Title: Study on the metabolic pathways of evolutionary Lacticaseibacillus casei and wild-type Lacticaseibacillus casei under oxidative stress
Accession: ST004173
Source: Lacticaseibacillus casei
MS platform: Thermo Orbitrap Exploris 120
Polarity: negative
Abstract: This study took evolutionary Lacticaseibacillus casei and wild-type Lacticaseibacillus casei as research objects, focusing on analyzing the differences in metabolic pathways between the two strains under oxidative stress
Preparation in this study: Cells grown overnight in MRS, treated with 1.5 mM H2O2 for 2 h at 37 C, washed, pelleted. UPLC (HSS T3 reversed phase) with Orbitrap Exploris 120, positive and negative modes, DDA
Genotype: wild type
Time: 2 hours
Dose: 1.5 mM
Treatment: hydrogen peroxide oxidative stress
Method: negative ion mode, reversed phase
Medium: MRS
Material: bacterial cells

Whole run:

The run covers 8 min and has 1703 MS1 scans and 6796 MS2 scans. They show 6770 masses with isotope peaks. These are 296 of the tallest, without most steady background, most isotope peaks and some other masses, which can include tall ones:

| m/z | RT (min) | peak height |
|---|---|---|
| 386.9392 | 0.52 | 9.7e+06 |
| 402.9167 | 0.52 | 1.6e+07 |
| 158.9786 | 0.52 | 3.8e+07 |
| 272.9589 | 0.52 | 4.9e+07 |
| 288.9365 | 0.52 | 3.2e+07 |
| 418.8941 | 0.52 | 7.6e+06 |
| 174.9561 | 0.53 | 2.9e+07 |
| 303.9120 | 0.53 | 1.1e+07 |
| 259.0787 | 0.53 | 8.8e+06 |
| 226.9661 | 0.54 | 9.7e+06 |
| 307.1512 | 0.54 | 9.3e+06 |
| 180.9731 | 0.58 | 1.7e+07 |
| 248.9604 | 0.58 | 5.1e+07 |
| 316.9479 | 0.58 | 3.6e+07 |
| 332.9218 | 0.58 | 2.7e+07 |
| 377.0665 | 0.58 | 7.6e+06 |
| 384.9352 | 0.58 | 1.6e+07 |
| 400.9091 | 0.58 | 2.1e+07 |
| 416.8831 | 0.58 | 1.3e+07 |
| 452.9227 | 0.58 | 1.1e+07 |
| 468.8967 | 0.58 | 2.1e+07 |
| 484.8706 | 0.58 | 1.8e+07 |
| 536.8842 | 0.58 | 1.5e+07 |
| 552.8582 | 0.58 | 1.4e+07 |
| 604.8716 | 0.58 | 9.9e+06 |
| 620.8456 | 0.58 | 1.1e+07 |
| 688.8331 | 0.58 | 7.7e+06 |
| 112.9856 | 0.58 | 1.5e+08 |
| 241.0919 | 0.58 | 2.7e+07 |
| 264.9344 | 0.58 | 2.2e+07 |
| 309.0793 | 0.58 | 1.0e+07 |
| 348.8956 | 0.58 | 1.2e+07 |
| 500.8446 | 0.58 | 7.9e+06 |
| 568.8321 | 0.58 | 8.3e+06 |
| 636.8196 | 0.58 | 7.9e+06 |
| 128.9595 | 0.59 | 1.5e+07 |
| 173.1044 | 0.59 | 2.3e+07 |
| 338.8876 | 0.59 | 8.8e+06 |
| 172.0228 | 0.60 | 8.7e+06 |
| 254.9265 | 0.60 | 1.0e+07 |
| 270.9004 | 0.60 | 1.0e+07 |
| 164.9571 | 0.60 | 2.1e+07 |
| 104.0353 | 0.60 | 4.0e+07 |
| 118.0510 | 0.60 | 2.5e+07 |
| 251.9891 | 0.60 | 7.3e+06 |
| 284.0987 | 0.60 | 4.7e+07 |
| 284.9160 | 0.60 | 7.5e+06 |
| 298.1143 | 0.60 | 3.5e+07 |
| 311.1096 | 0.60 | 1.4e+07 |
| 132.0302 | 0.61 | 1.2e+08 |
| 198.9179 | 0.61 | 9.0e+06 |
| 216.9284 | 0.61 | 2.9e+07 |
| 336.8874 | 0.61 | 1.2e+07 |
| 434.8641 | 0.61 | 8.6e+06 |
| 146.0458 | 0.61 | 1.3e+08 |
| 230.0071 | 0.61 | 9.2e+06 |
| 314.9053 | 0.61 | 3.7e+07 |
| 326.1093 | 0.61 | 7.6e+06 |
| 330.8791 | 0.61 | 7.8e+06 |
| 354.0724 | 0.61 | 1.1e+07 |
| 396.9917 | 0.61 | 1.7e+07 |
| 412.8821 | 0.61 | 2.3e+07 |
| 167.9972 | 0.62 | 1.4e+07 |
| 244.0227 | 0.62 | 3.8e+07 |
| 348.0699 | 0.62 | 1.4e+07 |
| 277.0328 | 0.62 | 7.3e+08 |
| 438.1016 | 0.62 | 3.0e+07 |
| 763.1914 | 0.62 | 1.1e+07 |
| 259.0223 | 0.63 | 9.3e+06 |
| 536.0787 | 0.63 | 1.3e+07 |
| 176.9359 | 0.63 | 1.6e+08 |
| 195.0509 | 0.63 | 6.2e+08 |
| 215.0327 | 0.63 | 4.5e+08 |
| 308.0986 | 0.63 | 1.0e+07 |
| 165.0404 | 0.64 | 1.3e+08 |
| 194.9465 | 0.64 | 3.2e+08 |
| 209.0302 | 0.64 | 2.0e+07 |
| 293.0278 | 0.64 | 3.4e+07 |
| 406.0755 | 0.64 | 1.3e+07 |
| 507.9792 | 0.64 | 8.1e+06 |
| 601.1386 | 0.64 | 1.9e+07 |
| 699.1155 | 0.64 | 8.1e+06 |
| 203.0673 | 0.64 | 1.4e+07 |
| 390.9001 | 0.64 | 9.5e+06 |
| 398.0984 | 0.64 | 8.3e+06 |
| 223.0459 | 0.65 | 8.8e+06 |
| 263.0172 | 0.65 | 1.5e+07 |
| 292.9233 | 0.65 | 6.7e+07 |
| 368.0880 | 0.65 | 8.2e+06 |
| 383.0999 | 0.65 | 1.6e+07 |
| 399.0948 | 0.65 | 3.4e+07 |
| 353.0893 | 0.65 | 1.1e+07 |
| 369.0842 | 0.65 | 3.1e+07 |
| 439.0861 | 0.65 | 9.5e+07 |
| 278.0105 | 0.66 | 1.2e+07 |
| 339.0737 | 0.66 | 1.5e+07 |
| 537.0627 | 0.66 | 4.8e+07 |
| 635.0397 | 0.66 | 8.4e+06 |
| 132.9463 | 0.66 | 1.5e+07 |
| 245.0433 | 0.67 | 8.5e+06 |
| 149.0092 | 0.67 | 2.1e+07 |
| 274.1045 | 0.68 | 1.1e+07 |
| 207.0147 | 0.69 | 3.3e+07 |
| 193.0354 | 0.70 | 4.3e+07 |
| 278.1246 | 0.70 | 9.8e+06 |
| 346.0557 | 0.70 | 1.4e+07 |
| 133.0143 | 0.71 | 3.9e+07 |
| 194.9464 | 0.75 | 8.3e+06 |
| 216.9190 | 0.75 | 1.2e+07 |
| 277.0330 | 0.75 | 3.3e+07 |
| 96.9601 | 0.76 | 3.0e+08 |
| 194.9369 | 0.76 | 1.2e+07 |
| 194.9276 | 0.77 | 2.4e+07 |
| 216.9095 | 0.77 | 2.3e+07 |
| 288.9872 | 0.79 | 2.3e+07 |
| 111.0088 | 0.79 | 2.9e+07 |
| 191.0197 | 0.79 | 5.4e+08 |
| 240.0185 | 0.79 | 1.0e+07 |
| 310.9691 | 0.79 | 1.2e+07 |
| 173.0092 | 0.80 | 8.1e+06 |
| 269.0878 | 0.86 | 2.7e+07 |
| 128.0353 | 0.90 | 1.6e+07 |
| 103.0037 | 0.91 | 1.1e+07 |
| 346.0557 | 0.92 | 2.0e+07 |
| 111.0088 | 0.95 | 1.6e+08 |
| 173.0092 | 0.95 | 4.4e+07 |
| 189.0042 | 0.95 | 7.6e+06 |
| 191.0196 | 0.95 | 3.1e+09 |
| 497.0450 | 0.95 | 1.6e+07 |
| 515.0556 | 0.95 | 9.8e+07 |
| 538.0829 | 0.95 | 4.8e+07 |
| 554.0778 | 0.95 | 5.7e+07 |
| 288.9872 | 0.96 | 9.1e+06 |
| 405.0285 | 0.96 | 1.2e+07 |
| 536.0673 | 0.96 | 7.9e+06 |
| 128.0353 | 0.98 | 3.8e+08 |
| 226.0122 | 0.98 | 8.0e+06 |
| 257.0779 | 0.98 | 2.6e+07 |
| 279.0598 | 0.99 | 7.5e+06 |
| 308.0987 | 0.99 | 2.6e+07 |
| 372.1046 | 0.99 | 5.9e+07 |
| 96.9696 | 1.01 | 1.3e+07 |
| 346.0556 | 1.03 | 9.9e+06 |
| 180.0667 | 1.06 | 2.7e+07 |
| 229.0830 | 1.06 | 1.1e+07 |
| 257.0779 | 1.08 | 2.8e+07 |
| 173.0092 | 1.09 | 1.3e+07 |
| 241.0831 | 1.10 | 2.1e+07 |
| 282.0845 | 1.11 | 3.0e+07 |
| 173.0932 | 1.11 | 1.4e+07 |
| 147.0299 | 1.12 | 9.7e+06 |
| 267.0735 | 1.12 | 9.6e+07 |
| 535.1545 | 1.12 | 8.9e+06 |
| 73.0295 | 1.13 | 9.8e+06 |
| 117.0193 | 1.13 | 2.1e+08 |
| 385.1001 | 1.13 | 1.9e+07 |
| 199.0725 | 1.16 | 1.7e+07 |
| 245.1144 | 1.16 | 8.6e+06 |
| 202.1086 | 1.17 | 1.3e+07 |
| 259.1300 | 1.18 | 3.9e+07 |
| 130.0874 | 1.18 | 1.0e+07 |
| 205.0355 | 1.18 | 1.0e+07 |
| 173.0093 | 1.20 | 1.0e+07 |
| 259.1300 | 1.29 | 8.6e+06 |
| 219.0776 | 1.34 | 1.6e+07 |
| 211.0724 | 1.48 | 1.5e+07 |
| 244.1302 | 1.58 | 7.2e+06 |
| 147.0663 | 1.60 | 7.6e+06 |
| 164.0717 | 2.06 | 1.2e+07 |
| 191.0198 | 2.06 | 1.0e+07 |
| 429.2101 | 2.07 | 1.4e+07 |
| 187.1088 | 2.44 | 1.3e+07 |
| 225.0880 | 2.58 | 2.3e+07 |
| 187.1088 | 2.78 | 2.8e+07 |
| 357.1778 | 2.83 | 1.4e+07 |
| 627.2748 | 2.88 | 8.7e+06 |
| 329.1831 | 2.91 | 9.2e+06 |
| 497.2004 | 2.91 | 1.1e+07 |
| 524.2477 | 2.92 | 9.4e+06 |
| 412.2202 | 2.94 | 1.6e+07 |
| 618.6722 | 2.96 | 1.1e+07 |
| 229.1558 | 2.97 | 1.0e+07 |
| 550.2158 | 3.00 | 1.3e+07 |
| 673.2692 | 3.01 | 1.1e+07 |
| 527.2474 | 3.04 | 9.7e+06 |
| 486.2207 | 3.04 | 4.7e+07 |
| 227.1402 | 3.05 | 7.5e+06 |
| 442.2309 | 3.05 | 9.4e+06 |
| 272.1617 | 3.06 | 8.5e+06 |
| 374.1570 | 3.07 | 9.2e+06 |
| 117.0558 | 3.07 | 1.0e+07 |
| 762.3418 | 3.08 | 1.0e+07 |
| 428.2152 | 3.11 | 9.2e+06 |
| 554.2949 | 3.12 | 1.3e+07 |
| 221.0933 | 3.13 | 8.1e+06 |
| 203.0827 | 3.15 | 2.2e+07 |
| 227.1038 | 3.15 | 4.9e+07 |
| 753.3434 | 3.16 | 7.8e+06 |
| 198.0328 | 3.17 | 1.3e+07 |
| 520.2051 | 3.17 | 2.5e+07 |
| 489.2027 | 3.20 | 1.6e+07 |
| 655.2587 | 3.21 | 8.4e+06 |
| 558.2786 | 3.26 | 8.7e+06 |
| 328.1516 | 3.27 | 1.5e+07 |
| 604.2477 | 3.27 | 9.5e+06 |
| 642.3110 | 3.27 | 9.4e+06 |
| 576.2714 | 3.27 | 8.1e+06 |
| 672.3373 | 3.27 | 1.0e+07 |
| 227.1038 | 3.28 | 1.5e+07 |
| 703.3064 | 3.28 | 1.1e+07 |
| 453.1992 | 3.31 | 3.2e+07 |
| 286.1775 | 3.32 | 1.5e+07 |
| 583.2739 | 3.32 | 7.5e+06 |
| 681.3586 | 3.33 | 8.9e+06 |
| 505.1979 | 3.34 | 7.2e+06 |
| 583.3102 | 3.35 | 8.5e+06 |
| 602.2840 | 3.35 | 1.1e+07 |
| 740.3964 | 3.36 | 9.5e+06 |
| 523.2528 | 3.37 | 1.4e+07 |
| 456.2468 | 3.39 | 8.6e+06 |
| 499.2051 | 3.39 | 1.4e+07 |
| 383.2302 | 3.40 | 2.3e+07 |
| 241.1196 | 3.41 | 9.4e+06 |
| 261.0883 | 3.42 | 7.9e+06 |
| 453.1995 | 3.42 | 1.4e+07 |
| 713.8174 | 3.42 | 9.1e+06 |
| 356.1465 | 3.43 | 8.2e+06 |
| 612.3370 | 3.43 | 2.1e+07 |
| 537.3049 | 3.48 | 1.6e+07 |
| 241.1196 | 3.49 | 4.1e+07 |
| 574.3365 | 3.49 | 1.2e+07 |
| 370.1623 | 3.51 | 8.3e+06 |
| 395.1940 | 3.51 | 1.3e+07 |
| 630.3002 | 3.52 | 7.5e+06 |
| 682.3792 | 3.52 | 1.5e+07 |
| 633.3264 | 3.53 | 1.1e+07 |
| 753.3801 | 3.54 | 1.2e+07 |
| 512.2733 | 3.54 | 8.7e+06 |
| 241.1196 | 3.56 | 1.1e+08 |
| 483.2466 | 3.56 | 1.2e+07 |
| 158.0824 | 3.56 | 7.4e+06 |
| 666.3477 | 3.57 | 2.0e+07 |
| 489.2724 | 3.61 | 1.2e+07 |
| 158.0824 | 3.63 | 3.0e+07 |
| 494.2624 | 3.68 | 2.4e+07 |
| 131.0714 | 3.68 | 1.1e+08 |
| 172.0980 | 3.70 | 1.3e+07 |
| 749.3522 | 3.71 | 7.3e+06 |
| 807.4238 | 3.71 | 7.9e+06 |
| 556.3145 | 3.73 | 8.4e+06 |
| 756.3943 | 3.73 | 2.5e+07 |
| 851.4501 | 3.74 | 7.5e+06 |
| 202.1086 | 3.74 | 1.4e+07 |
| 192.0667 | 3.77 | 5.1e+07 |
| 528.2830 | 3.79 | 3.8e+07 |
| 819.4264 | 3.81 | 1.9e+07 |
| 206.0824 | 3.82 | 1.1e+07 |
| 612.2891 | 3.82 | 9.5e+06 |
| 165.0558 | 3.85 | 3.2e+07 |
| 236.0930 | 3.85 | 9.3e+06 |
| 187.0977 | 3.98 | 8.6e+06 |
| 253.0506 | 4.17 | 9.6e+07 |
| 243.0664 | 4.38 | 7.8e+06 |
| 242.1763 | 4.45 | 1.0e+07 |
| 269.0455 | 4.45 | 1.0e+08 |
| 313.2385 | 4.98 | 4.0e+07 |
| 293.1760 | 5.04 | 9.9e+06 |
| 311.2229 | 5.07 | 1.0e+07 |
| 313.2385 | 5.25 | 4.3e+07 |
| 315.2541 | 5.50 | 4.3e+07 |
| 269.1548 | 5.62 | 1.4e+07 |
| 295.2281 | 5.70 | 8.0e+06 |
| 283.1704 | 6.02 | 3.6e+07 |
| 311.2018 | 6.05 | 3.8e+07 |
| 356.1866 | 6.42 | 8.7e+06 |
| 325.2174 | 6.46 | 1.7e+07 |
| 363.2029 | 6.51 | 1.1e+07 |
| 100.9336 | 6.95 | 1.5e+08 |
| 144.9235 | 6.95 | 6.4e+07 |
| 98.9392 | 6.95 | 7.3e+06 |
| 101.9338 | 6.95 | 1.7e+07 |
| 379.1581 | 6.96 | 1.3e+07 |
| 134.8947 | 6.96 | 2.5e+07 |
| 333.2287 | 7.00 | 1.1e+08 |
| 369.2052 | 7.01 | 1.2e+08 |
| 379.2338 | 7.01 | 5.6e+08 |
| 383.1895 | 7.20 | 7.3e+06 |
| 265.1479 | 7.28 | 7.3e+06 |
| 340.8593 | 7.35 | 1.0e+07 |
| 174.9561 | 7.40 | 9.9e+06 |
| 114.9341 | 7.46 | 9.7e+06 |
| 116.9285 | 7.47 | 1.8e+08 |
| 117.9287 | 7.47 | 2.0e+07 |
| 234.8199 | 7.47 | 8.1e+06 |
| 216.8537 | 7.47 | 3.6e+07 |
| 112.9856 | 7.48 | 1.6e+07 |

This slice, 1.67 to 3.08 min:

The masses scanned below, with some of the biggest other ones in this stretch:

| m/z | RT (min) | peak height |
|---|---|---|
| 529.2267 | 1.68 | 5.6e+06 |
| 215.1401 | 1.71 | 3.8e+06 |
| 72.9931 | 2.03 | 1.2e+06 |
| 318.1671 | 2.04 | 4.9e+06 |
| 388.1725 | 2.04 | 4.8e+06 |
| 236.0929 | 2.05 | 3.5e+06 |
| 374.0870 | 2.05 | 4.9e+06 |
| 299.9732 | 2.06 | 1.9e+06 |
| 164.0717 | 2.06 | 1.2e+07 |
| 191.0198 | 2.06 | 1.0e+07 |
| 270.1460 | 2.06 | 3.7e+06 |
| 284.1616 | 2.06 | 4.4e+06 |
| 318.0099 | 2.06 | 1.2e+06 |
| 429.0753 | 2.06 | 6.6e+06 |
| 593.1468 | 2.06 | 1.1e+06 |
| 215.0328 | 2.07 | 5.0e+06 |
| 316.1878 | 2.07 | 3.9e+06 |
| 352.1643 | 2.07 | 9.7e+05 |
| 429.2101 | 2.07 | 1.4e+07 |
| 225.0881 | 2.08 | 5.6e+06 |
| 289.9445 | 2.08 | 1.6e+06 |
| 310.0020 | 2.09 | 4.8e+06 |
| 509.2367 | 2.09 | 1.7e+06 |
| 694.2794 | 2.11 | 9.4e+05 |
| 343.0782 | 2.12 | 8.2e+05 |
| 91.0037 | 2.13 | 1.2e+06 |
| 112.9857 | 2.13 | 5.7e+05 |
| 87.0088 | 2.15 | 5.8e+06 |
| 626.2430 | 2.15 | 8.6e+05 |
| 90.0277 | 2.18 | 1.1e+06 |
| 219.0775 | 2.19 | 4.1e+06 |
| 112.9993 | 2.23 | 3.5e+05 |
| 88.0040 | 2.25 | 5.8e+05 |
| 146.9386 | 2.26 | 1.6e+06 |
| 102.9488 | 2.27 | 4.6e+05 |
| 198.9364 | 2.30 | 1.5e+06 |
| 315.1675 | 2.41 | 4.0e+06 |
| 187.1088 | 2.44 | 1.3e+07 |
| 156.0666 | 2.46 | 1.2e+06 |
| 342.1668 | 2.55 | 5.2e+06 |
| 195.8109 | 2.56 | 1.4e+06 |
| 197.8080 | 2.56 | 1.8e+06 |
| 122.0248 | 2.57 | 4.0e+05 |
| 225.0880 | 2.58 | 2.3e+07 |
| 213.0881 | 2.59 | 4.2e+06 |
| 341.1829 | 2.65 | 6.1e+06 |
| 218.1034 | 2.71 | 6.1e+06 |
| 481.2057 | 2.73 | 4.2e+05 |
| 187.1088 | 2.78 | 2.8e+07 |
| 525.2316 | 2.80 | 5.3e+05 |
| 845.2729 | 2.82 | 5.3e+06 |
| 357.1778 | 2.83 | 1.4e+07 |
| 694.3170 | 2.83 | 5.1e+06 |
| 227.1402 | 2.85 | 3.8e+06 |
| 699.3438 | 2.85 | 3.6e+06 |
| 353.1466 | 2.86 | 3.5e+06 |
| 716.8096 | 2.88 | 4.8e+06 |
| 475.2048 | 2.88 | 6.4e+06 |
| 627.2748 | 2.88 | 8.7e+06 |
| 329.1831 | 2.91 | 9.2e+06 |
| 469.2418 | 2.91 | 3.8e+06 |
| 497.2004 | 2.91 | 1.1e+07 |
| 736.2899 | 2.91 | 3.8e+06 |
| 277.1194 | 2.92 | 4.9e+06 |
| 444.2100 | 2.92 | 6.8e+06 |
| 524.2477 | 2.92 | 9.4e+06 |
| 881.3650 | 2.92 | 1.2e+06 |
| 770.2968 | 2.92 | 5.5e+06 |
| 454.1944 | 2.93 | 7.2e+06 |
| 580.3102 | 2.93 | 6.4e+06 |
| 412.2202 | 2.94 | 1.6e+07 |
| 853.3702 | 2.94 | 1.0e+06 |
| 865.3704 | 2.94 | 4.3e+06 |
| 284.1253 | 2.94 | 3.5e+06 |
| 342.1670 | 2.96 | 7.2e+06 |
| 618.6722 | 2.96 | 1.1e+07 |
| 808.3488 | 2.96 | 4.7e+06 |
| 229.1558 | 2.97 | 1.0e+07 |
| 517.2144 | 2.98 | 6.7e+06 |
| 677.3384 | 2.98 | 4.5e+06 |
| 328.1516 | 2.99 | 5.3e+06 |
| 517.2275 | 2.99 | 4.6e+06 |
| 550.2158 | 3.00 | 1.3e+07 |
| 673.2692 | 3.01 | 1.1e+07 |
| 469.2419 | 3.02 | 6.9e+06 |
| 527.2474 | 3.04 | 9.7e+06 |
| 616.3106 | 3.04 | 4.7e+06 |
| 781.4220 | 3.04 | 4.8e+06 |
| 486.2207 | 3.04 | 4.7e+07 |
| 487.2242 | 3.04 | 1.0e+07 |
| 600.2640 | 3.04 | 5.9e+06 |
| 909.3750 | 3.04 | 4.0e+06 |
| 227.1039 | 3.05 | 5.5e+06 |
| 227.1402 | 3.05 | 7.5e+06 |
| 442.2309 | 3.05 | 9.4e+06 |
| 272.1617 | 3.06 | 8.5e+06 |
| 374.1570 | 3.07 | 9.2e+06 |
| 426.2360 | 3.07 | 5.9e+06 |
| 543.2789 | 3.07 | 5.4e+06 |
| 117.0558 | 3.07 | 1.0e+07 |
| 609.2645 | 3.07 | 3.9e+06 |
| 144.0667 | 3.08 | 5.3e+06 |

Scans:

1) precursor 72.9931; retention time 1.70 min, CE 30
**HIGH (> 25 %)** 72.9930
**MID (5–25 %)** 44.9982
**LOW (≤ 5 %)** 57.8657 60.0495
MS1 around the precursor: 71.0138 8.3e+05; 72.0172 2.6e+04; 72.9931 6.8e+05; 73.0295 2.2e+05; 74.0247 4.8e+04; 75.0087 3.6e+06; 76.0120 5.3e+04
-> [M-H]- of C2H2O3; best candidate, uncertain: glyoxylate, O=CC(=O)O. This scan alone may not settle the call.
Possible structures for C2H2O3 [M-H]- (probability): glyoxylate, O=CC(=O)O 0.51; 2,4-dioxabicyclo[1.1.0]butan-1-ol, OC12OC1O2 0.08; 3-hydroxyoxiran-2-one, O=C1OC1O 0.05; dioxet-3-ol, Oc1coo1 0.04; something else 0.32
Peak formulas, by exact mass: m/z 72.9930 C2HO3- (precursor); m/z 44.9982 CHO2- loss of CO

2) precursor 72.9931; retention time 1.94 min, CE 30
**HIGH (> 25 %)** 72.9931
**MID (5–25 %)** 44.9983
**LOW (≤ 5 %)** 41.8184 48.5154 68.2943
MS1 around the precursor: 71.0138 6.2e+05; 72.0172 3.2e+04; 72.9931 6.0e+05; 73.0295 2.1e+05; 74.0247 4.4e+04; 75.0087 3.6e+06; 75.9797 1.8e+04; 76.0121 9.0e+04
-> Ion formula C2HO3-; adduct and structure open. This scan alone may not settle the call.
Possible structures for C2H2O3 [M-H]- (probability): glyoxylate, O=CC(=O)O 0.19; something else 0.81
Peak formulas, by exact mass: m/z 72.9931 C2HO3- (precursor); m/z 44.9983 CHO2- loss of CO

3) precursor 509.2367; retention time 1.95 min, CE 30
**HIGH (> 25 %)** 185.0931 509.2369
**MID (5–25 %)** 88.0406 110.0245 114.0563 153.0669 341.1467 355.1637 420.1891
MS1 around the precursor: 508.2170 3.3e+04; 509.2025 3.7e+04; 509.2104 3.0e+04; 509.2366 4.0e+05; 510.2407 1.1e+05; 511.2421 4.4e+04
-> C22H33N6O8-; most likely C22H34N6O8 as [M-H]-. No structure assigned.
Possible structures for C22H34N6O8 [M-H]- (probability): CC(NC(=O)C1CCCN1C(=O)CNC(=O)C1CC(O)CN1C(=O)C1CCCN1C(=O)CN)C(=O)O 0.19; CC(NC(=O)C1CCCN1C(=O)CNC(=O)C1CC(O)CN1C(=O)CNC(=O)C1CCCN1)C(=O)O (in silico) 0.08; something else 0.73
Peak formulas, by exact mass: m/z 509.2369 C22H33N6O8- (precursor); m/z 420.1891 C19H26N5O6- loss of C3H7NO2; m/z 355.1637 C17H25NO7-•; m/z 341.1467 C14H21N4O6-; m/z 185.0931 C8H13N2O3-; m/z 153.0669 C7H9N2O2-; m/z 114.0563 C5H8NO2-; m/z 110.0245 C5H4NO2-; m/z 88.0406 C3H6NO2-

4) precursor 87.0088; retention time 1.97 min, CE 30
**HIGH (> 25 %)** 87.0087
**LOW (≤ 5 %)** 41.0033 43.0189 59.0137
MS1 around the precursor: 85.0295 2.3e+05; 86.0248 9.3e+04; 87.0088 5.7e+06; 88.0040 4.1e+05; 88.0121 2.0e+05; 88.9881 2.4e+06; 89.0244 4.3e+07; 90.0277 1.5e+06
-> Ion formula C3H3O3-; adduct and structure open.
Peak formulas, by exact mass: m/z 87.0087 C3H3O3- (precursor); m/z 59.0137 C2H3O2- loss of CO; m/z 43.0189 C2H3O- loss of CO2; m/z 41.0033 C2HO- loss of CH2O2

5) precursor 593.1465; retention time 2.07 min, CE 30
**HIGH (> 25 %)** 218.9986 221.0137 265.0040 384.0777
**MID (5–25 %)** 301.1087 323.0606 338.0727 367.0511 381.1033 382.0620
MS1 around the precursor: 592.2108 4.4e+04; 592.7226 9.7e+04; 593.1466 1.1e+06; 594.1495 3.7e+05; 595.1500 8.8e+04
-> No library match. Candidate ion formulas, none certain: C26H31N2O10P2-, score 0.08.

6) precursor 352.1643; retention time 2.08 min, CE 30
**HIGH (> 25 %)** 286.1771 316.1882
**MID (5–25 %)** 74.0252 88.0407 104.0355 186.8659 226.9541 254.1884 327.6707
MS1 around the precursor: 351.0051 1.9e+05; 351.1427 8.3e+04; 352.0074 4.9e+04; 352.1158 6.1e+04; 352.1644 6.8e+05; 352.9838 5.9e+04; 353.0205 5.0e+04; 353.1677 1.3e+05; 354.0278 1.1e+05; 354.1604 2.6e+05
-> C14H27ClN3O5-; most likely C14H27N3O5 as [M+Cl]-. No structure assigned. This ion alone may not settle the call.
Peak formulas, by exact mass: m/z 316.1882 C14H26N3O5- loss of HCl; m/z 286.1771 C13H24N3O4- loss of CH3ClO; m/z 254.1884 C13H24N3O2- loss of CH3ClO3; m/z 104.0355 C3H6NO3-; m/z 88.0407 C3H6NO2-; m/z 74.0252 C2H4NO2-

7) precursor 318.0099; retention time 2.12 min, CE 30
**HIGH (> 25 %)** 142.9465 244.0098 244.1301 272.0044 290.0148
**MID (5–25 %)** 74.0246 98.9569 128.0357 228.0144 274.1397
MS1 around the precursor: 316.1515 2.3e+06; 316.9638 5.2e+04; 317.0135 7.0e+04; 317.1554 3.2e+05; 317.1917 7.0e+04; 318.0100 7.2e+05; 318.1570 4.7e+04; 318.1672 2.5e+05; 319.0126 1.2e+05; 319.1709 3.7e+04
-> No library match. Candidate ion formulas, none certain: C10H8NO11-, score 0.84. Under C10H8NO11-: fragments: 290.0148 C9H8NO10-, 272.0044 C9H6NO9-, 244.0098 C8H6NO8-, 228.0144 C8H6NO7-, 74.0246 C2H4NO2-. Precursor loses CO to 290.0148, CH2O2 to 272.0044, C2H2O3 to 244.0098.

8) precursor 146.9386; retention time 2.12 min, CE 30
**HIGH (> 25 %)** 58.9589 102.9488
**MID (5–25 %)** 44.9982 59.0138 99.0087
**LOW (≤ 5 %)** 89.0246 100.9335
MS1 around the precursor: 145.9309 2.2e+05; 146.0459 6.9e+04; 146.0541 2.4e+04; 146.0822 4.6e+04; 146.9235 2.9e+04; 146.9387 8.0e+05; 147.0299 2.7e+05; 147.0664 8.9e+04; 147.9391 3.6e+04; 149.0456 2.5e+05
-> Likely iron adduct ion: FeC2H3O4-.

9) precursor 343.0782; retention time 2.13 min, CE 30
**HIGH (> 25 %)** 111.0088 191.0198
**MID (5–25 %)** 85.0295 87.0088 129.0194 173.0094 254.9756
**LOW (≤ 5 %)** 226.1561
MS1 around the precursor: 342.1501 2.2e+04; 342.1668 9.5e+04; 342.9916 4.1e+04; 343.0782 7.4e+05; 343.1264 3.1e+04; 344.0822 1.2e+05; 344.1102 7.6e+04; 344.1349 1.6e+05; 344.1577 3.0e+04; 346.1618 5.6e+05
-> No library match. No confident formula. Low-mass fragments fit 173.0094 C6H5O6-, 129.0194 C5H5O4-, 111.0088 C5H3O3-, 87.0088 C3H3O3-, 85.0295 C4H5O2-.

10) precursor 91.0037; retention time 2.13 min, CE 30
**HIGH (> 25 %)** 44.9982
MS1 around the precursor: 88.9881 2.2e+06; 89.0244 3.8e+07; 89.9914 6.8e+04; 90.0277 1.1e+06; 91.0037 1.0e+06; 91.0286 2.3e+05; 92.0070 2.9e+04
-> Ion formula C2H3O4-; adduct and structure open. This scan alone may not settle the call.
Peak formulas, by exact mass: m/z 44.9982 CHO2- loss of CH2O2

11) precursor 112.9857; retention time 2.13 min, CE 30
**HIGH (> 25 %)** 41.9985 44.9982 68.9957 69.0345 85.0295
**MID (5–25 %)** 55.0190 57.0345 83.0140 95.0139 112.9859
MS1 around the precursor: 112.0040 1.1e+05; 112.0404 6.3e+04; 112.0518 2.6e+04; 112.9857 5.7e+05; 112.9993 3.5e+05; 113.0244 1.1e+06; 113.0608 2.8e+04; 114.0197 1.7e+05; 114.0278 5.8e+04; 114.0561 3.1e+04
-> Ion formula C2F3O2-; adduct and structure open. Some main peaks are unassigned, so the spectrum may be mixed. The spectrum may be mixed.

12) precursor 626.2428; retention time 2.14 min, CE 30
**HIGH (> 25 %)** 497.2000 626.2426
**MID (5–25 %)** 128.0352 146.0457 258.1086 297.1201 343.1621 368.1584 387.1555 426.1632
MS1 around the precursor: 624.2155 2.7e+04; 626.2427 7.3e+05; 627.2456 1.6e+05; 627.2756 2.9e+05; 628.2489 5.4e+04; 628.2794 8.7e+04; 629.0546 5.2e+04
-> C25H36N7O12-; most likely C25H37N7O12 as [M-H]-. No structure assigned.
Peak formulas, by exact mass: m/z 626.2426 C25H36N7O12- (precursor); m/z 497.2000 C20H29N6O9-; m/z 426.1632 C17H24N5O8-; m/z 387.1555 C20H23N2O6-; m/z 368.1584 C15H22N5O6-; m/z 343.1621 C14H23N4O6-; m/z 146.0457 C5H8NO4-; m/z 128.0352 C5H6NO3-

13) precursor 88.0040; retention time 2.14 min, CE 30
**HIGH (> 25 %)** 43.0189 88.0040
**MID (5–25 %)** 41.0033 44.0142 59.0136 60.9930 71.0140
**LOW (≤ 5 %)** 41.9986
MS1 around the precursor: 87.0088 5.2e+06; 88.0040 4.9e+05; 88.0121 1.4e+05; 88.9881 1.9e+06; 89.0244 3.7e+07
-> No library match. No confident formula. Precursor loses HCN to 60.9930. Low-mass fragments fit 41.0033 C2HO-.

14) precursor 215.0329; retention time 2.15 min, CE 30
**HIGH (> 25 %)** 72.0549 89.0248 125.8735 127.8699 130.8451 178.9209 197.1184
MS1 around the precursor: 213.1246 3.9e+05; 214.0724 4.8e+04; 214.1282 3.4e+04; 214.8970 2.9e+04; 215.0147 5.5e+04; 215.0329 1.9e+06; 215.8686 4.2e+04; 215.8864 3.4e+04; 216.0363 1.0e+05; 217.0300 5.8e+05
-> Reads as inorganic or metal-containing ion.

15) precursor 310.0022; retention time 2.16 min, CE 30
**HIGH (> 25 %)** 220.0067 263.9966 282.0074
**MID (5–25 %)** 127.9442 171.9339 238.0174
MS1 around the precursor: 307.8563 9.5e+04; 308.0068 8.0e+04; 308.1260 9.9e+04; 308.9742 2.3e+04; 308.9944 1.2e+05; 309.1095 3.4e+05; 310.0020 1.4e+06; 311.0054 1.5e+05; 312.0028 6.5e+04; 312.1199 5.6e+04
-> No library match. No confident formula. Precursor loses CO to 282.0074, CH2O2 to 263.9966.

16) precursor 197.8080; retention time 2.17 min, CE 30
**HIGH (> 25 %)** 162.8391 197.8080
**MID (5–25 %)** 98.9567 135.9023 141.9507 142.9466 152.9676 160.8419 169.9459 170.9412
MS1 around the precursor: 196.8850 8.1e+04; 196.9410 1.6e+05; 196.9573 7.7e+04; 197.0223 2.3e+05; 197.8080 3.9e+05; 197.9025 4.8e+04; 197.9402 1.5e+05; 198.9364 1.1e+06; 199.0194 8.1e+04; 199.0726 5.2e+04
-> Reads as inorganic or metal-containing ion. The spectrum may be mixed.

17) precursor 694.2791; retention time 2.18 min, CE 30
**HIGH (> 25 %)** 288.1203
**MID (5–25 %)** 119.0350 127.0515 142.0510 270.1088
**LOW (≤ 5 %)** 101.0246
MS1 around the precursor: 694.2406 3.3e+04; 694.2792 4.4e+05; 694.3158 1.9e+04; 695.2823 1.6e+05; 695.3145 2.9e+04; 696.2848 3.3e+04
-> C27H44N5O16-; most likely C27H45N5O16 as [M-H]-. No structure assigned.
Possible structures for C27H45N5O16 [M-H]- (probability): (NAG)(NAM)-Aq, CC(=O)NC1C(OC2C(CO)OC(O)C(NC(C)=O)C2OC(C)C(=O)NC(C)C(=O)NC(CCC(=O)O)C(N)=O)OC(CO)C(O)C1O 0.19; glucosaminylmuramyl dipeptide, CC(=O)NC(C=O)C(OC(C)C(=O)NC(C)C(=O)NC(CCC(=O)O)C(N)=O)C(OC1OC(CO)C(O)C(O)C1NC(C)=O)C(O)CO 0.08; something else 0.73
Peak formulas, by exact mass: m/z 288.1203 C11H18N3O6-; m/z 270.1088 C11H16N3O5-; m/z 142.0510 C6H8NO3-; m/z 127.0515 C5H7N2O2-; m/z 119.0350 C4H7O4-; m/z 101.0246 C4H5O3-

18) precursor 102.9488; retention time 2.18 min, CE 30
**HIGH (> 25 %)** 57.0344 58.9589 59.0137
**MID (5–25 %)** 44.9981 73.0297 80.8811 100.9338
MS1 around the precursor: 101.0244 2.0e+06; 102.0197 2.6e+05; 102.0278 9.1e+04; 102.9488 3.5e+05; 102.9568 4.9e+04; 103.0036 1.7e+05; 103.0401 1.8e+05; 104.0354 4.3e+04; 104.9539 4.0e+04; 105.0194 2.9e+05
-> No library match. No confident formula. Precursor loses CO2 to 58.9589. The spectrum may be mixed.

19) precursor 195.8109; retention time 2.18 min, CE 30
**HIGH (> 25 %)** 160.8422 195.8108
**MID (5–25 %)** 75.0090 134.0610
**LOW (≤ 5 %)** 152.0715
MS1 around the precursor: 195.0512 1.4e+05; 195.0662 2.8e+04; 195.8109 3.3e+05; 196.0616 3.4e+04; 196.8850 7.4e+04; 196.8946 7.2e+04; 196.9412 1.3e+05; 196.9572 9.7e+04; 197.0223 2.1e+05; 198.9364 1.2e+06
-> Reads as inorganic or metal-containing ion. This scan alone may not settle the call.

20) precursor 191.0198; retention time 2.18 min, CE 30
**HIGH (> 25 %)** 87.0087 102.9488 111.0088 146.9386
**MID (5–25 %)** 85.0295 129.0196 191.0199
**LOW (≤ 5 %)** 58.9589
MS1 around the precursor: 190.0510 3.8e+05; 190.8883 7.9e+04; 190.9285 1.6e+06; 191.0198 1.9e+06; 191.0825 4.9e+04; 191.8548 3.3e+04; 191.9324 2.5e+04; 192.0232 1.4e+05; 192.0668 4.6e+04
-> Likely Citric acid, O=C(O)CC(O)(CC(=O)O)C(=O)O (C6H8O7, [M-H]-). Class: Carboxylic acids and derivatives. The spectrum may be mixed.
Possible structures for C6H8O7 [M-H]- (probability): Citric acid, O=C(O)CC(O)(CC(=O)O)C(=O)O 0.75; something else 0.25
Peak formulas, by exact mass: m/z 191.0199 C6H7O7- (precursor); m/z 129.0196 C5H5O4- loss of CH2O3; m/z 111.0088 C5H3O3- loss of CH4O4; m/z 87.0087 C3H3O3-; m/z 85.0295 C4H5O2-

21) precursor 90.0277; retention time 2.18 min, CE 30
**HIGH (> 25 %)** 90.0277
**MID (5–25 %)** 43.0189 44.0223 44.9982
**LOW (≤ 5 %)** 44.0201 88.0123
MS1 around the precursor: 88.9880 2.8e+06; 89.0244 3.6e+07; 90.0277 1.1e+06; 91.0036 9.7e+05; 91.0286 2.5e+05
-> Ion formula C3H5O3-; adduct and structure open. What was isolated is the M+1 isotope of that ion.

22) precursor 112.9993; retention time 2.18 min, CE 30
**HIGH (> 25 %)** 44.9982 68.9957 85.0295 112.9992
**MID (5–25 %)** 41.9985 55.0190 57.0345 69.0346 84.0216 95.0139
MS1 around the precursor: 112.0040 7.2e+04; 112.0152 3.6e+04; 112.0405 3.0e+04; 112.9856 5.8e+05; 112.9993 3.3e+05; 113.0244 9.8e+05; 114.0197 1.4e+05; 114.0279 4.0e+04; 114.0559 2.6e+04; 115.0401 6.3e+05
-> C3HN2O3-; most likely C3H2N2O3 as [M-H]-. No structure assigned. The spectrum may be mixed.

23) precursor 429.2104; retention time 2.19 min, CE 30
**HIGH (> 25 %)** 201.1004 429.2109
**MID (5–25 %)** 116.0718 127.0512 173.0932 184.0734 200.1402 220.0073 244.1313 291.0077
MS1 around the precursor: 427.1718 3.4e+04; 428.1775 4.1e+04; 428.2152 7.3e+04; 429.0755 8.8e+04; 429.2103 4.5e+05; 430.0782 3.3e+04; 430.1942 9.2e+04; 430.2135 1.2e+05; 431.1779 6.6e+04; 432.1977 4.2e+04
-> C17H29N6O7-; most likely C17H30N6O7 as [M-H]-. No structure assigned. This scan alone may not settle the call.
Peak formulas, by exact mass: m/z 429.2109 C17H29N6O7- (precursor); m/z 200.1402 C9H18N3O2-; m/z 184.0734 C7H10N3O3-; m/z 173.0932 C7H13N2O3-; m/z 127.0512 C5H7N2O2-; m/z 116.0718 C5H10NO2-

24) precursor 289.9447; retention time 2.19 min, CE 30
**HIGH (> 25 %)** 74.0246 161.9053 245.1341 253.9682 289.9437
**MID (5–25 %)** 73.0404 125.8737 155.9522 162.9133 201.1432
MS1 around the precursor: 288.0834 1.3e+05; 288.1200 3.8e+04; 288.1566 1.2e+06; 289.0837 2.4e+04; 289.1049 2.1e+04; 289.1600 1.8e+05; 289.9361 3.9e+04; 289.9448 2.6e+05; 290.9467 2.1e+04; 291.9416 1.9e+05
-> Reads as inorganic or metal-containing ion.

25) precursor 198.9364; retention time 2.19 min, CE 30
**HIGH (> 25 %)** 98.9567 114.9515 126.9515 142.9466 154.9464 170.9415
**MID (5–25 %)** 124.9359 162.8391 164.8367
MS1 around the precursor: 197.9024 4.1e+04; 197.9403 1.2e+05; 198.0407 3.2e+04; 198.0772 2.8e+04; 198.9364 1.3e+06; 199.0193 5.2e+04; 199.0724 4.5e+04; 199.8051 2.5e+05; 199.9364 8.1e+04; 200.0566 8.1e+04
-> Reads as inorganic or metal-containing ion.

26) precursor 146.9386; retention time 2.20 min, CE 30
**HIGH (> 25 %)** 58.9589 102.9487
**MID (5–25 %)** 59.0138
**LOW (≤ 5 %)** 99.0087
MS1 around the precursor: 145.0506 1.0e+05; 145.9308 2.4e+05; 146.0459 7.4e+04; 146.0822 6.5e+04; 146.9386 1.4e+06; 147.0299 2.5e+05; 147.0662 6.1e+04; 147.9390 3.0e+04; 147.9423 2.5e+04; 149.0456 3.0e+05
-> Likely iron adduct ion: FeC2H3O4-.

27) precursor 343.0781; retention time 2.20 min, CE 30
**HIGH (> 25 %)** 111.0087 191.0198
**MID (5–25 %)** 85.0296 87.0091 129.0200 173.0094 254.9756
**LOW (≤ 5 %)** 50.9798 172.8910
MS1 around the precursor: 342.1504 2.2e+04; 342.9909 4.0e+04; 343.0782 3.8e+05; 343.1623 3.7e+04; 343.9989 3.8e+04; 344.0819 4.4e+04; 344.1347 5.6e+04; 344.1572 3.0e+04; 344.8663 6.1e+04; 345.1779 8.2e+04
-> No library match. No confident formula. Low-mass fragments fit 173.0094 C6H5O6-, 111.0087 C5H3O3-, 87.0091 C3H3O3-, 85.0296 C4H5O2-.

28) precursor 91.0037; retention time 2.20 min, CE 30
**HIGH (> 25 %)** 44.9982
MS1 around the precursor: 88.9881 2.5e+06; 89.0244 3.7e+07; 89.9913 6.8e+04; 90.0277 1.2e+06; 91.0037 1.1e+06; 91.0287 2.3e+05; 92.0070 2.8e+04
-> Ion formula C2H3O4-; adduct and structure open. This scan alone may not settle the call.
Peak formulas, by exact mass: m/z 44.9982 CHO2- loss of CH2O2

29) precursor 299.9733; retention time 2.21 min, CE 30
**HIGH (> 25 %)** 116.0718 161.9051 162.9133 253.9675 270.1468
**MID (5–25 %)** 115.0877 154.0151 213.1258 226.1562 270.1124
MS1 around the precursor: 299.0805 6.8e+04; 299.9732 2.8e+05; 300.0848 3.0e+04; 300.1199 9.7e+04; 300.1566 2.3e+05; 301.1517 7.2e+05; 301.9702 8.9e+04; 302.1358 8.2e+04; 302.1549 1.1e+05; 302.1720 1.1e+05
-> Reads as inorganic or metal-containing ion. This scan alone may not settle the call. The spectrum may be mixed.

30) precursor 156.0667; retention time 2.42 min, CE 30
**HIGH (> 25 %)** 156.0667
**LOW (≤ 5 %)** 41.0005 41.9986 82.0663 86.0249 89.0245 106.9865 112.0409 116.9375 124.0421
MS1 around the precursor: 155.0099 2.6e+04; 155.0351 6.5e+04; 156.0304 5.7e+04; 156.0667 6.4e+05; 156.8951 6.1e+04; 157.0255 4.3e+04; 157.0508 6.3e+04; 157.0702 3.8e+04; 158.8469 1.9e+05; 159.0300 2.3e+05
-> C7H10NO3-; most likely C7H11NO3 as [M-H]-. No structure assigned.
Peak formulas, by exact mass: m/z 156.0667 C7H10NO3- (precursor); m/z 112.0409 C5H6NO2- loss of C2H4O; m/z 89.0245 C3H5O3- loss of C4H5N; m/z 86.0249 C3H4NO2- loss of C4H6O; m/z 82.0663 C5H8N- loss of C2H2O3; m/z 41.9986 CNO-

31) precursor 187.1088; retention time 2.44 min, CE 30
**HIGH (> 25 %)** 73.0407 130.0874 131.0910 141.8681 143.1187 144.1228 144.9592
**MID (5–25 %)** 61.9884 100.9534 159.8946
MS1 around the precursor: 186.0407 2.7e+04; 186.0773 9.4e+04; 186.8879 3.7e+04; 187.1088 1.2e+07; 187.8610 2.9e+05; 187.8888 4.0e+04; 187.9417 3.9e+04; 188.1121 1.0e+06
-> Ion formula C8H15N2O3-; adduct and structure open. Possibly formed in the source. Some main peaks are unassigned, so the spectrum may be mixed.

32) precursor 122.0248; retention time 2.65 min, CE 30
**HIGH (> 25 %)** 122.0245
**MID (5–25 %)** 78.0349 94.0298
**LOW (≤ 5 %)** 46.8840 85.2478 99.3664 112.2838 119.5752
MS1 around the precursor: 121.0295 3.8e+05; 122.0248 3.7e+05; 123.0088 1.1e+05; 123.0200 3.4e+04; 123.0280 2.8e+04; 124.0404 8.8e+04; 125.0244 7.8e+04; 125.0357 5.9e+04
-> C6H4NO2-; most likely C6H5NO2 as [M-H]-. No structure assigned.
Peak formulas, by exact mass: m/z 122.0245 C6H4NO2- (precursor); m/z 94.0298 C5H4NO- loss of CO; m/z 78.0349 C5H4N- loss of CO2

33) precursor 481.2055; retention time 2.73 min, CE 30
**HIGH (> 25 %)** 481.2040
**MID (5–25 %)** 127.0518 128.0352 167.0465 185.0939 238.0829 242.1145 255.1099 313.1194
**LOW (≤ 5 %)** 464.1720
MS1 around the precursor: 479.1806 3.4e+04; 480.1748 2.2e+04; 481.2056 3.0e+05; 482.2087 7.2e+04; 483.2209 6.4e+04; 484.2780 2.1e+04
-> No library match. No confident formula. Low-mass fragments fit 128.0352 C5H6NO3-, 127.0518 C5H7N2O2-.

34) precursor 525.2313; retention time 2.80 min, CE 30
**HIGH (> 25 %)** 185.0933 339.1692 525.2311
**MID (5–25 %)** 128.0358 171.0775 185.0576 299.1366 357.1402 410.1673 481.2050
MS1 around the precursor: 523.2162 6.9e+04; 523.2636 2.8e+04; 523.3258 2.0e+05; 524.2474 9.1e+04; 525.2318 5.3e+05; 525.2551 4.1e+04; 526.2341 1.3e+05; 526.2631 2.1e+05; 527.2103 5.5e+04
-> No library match. No confident formula. Low-mass fragments fit 171.0775 C7H11N2O3-, 128.0358 C5H6NO3-.

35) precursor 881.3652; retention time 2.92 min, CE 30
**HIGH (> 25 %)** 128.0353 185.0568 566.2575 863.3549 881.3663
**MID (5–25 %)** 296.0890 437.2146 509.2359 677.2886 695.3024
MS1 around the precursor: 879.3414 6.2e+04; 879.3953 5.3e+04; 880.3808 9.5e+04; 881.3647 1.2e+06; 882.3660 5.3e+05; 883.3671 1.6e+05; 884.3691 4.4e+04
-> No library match. No confident formula. Precursor loses H2O to 863.3549. Low-mass fragments fit 128.0353 C5H6NO3-.

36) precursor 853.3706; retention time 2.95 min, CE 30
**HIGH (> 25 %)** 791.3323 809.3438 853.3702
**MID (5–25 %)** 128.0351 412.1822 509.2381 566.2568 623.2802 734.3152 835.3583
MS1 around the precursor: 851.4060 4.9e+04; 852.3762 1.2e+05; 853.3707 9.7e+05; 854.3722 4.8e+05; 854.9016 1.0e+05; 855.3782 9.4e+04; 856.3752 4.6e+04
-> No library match. No confident formula. Precursor loses H2O to 835.3583. Low-mass fragments fit 128.0351 C5H6NO3-.

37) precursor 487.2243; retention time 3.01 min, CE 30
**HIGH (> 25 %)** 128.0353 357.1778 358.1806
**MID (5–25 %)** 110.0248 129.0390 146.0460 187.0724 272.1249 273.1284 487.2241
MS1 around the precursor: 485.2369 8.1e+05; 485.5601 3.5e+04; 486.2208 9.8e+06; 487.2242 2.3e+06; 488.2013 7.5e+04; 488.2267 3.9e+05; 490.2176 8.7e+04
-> Ion formula C20H32N5O9-; adduct and structure open. What was isolated is the M+1 isotope of that ion.

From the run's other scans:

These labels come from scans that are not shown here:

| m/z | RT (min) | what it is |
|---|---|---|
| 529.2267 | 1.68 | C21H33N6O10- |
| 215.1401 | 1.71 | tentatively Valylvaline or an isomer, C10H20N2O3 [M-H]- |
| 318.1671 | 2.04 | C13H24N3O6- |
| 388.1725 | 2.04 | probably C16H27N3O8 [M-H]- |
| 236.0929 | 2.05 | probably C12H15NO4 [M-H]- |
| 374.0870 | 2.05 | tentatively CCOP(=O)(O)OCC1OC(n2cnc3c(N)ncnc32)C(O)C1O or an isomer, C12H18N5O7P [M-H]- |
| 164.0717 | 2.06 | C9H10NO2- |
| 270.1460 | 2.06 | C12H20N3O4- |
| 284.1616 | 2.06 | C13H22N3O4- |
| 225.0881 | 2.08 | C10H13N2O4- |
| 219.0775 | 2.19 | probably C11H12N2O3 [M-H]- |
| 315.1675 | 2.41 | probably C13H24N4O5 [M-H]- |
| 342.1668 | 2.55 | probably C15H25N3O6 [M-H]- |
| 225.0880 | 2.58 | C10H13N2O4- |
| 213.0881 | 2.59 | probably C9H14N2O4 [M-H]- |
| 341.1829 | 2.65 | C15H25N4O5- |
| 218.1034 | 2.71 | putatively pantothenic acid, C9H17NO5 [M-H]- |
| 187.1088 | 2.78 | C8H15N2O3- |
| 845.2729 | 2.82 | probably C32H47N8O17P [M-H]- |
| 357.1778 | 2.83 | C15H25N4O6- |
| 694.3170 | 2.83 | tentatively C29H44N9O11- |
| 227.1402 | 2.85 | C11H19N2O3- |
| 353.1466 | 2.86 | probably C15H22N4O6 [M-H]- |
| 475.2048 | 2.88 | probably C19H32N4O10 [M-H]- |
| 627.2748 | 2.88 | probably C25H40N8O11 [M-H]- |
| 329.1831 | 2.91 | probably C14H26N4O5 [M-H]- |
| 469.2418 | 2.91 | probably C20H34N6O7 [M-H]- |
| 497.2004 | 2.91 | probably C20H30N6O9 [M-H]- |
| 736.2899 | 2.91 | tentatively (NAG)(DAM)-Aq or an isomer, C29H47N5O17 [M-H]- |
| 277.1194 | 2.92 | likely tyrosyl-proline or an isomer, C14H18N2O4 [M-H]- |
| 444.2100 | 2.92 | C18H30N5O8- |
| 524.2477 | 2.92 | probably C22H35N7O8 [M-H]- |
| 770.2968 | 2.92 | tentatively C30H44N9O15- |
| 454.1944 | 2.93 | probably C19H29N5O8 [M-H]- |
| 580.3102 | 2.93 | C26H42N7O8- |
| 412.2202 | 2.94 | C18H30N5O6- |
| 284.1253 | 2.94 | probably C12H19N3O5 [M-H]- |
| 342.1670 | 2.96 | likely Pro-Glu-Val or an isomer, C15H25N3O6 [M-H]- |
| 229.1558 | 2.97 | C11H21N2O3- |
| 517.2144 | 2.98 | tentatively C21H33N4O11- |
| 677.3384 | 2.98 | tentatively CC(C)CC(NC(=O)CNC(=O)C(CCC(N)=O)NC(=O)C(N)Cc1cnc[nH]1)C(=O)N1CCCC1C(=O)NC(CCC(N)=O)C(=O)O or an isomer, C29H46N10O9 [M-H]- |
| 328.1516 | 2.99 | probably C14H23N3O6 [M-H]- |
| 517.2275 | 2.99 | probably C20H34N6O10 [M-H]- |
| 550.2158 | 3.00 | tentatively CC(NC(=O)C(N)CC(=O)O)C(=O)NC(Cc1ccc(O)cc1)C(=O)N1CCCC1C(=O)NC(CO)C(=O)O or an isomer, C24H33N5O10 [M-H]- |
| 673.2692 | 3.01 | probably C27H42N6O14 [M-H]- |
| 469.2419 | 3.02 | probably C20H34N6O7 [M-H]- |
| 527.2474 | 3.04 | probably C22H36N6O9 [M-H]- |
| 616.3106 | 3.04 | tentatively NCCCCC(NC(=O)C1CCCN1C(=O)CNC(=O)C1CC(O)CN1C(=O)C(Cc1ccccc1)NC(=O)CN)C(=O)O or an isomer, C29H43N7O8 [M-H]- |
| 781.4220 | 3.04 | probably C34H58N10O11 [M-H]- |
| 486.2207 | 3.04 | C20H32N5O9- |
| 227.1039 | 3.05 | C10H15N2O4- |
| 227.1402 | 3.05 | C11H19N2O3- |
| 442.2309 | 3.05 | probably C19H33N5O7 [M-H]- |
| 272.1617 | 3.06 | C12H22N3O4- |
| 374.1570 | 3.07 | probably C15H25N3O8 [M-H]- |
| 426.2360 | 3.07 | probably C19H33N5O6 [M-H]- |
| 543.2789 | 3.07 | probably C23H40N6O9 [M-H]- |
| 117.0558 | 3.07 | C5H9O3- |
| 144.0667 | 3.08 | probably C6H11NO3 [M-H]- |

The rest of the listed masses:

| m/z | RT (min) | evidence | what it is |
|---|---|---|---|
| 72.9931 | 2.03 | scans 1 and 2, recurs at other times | tentatively glyoxylate, C2H2O3 [M-H]- (perhaps background, or a peak's tail) |
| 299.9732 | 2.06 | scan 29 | probably an inorganic or metal-containing ion |
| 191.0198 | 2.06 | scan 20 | likely Citric acid, C6H8O7 [M-H]- (the spectrum may be mixed) |
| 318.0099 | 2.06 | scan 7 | unknown |
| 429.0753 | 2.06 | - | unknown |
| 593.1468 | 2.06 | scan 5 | unknown |
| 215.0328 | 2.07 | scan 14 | probably an inorganic or metal-containing ion |
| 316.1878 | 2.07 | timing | probably [M-H]- of the molecule that gives 352.1643 (C14H27N3O5) |
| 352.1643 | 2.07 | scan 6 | probably C14H27N3O5 [M+Cl]- |
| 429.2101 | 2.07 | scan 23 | probably C17H30N6O7 [M-H]- |
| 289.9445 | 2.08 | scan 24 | probably an inorganic or metal-containing ion |
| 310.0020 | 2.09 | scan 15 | unknown |
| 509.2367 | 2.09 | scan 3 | probably C22H34N6O8 [M-H]- |
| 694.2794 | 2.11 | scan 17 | probably C27H45N5O16 [M-H]- |
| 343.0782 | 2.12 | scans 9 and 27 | unknown |
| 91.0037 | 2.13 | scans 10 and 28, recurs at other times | probably C2H3O4- (perhaps background, or a peak's tail) |
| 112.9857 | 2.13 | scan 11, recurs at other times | probably C2F3O2- (the spectrum may be mixed) (perhaps background, or a peak's tail) |
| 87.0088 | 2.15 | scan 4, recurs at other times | C3H3O3- (perhaps background, or a peak's tail) |
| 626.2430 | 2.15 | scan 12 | probably C25H37N7O12 [M-H]- |
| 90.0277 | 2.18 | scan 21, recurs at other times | perhaps an isotope peak of C3H5O3- (perhaps background, or a peak's tail) |
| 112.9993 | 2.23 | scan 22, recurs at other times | probably C3H2N2O3 [M-H]- (the spectrum may be mixed) (perhaps background, or a peak's tail) |
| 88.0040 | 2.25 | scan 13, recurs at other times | unknown (perhaps background, or a peak's tail) |
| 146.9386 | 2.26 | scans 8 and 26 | probably an iron adduct ion |
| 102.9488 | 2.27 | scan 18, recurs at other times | unknown (perhaps background, or a peak's tail) |
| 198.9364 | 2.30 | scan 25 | probably an inorganic or metal-containing ion |
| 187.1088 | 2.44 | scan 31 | probably C8H15N2O3- (the spectrum may be mixed) |
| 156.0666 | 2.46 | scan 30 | probably C7H11NO3 [M-H]- |
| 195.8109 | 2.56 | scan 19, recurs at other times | probably an inorganic or metal-containing ion (perhaps background, or a peak's tail) |
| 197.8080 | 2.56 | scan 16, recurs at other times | probably an inorganic or metal-containing ion (perhaps background, or a peak's tail) |
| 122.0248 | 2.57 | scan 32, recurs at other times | probably C6H5NO2 [M-H]- (perhaps background, or a peak's tail) |
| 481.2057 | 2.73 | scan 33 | unknown |
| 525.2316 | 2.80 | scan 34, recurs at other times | unknown (perhaps background, or a peak's tail) |
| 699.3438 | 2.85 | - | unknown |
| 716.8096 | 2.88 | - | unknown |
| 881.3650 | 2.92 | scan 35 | unknown |
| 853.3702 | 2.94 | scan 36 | unknown |
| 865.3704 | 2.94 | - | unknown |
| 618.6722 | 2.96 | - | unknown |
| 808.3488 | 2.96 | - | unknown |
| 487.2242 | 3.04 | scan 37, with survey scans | probably an isotope peak of 486.2207 |
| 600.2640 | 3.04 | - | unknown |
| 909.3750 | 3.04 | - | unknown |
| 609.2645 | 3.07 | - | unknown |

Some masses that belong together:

- At 2.07 min, 2 masses probably come from one molecule, C14H27N3O5: 352.1643 [M+Cl]- and 316.1878 [M-H]-.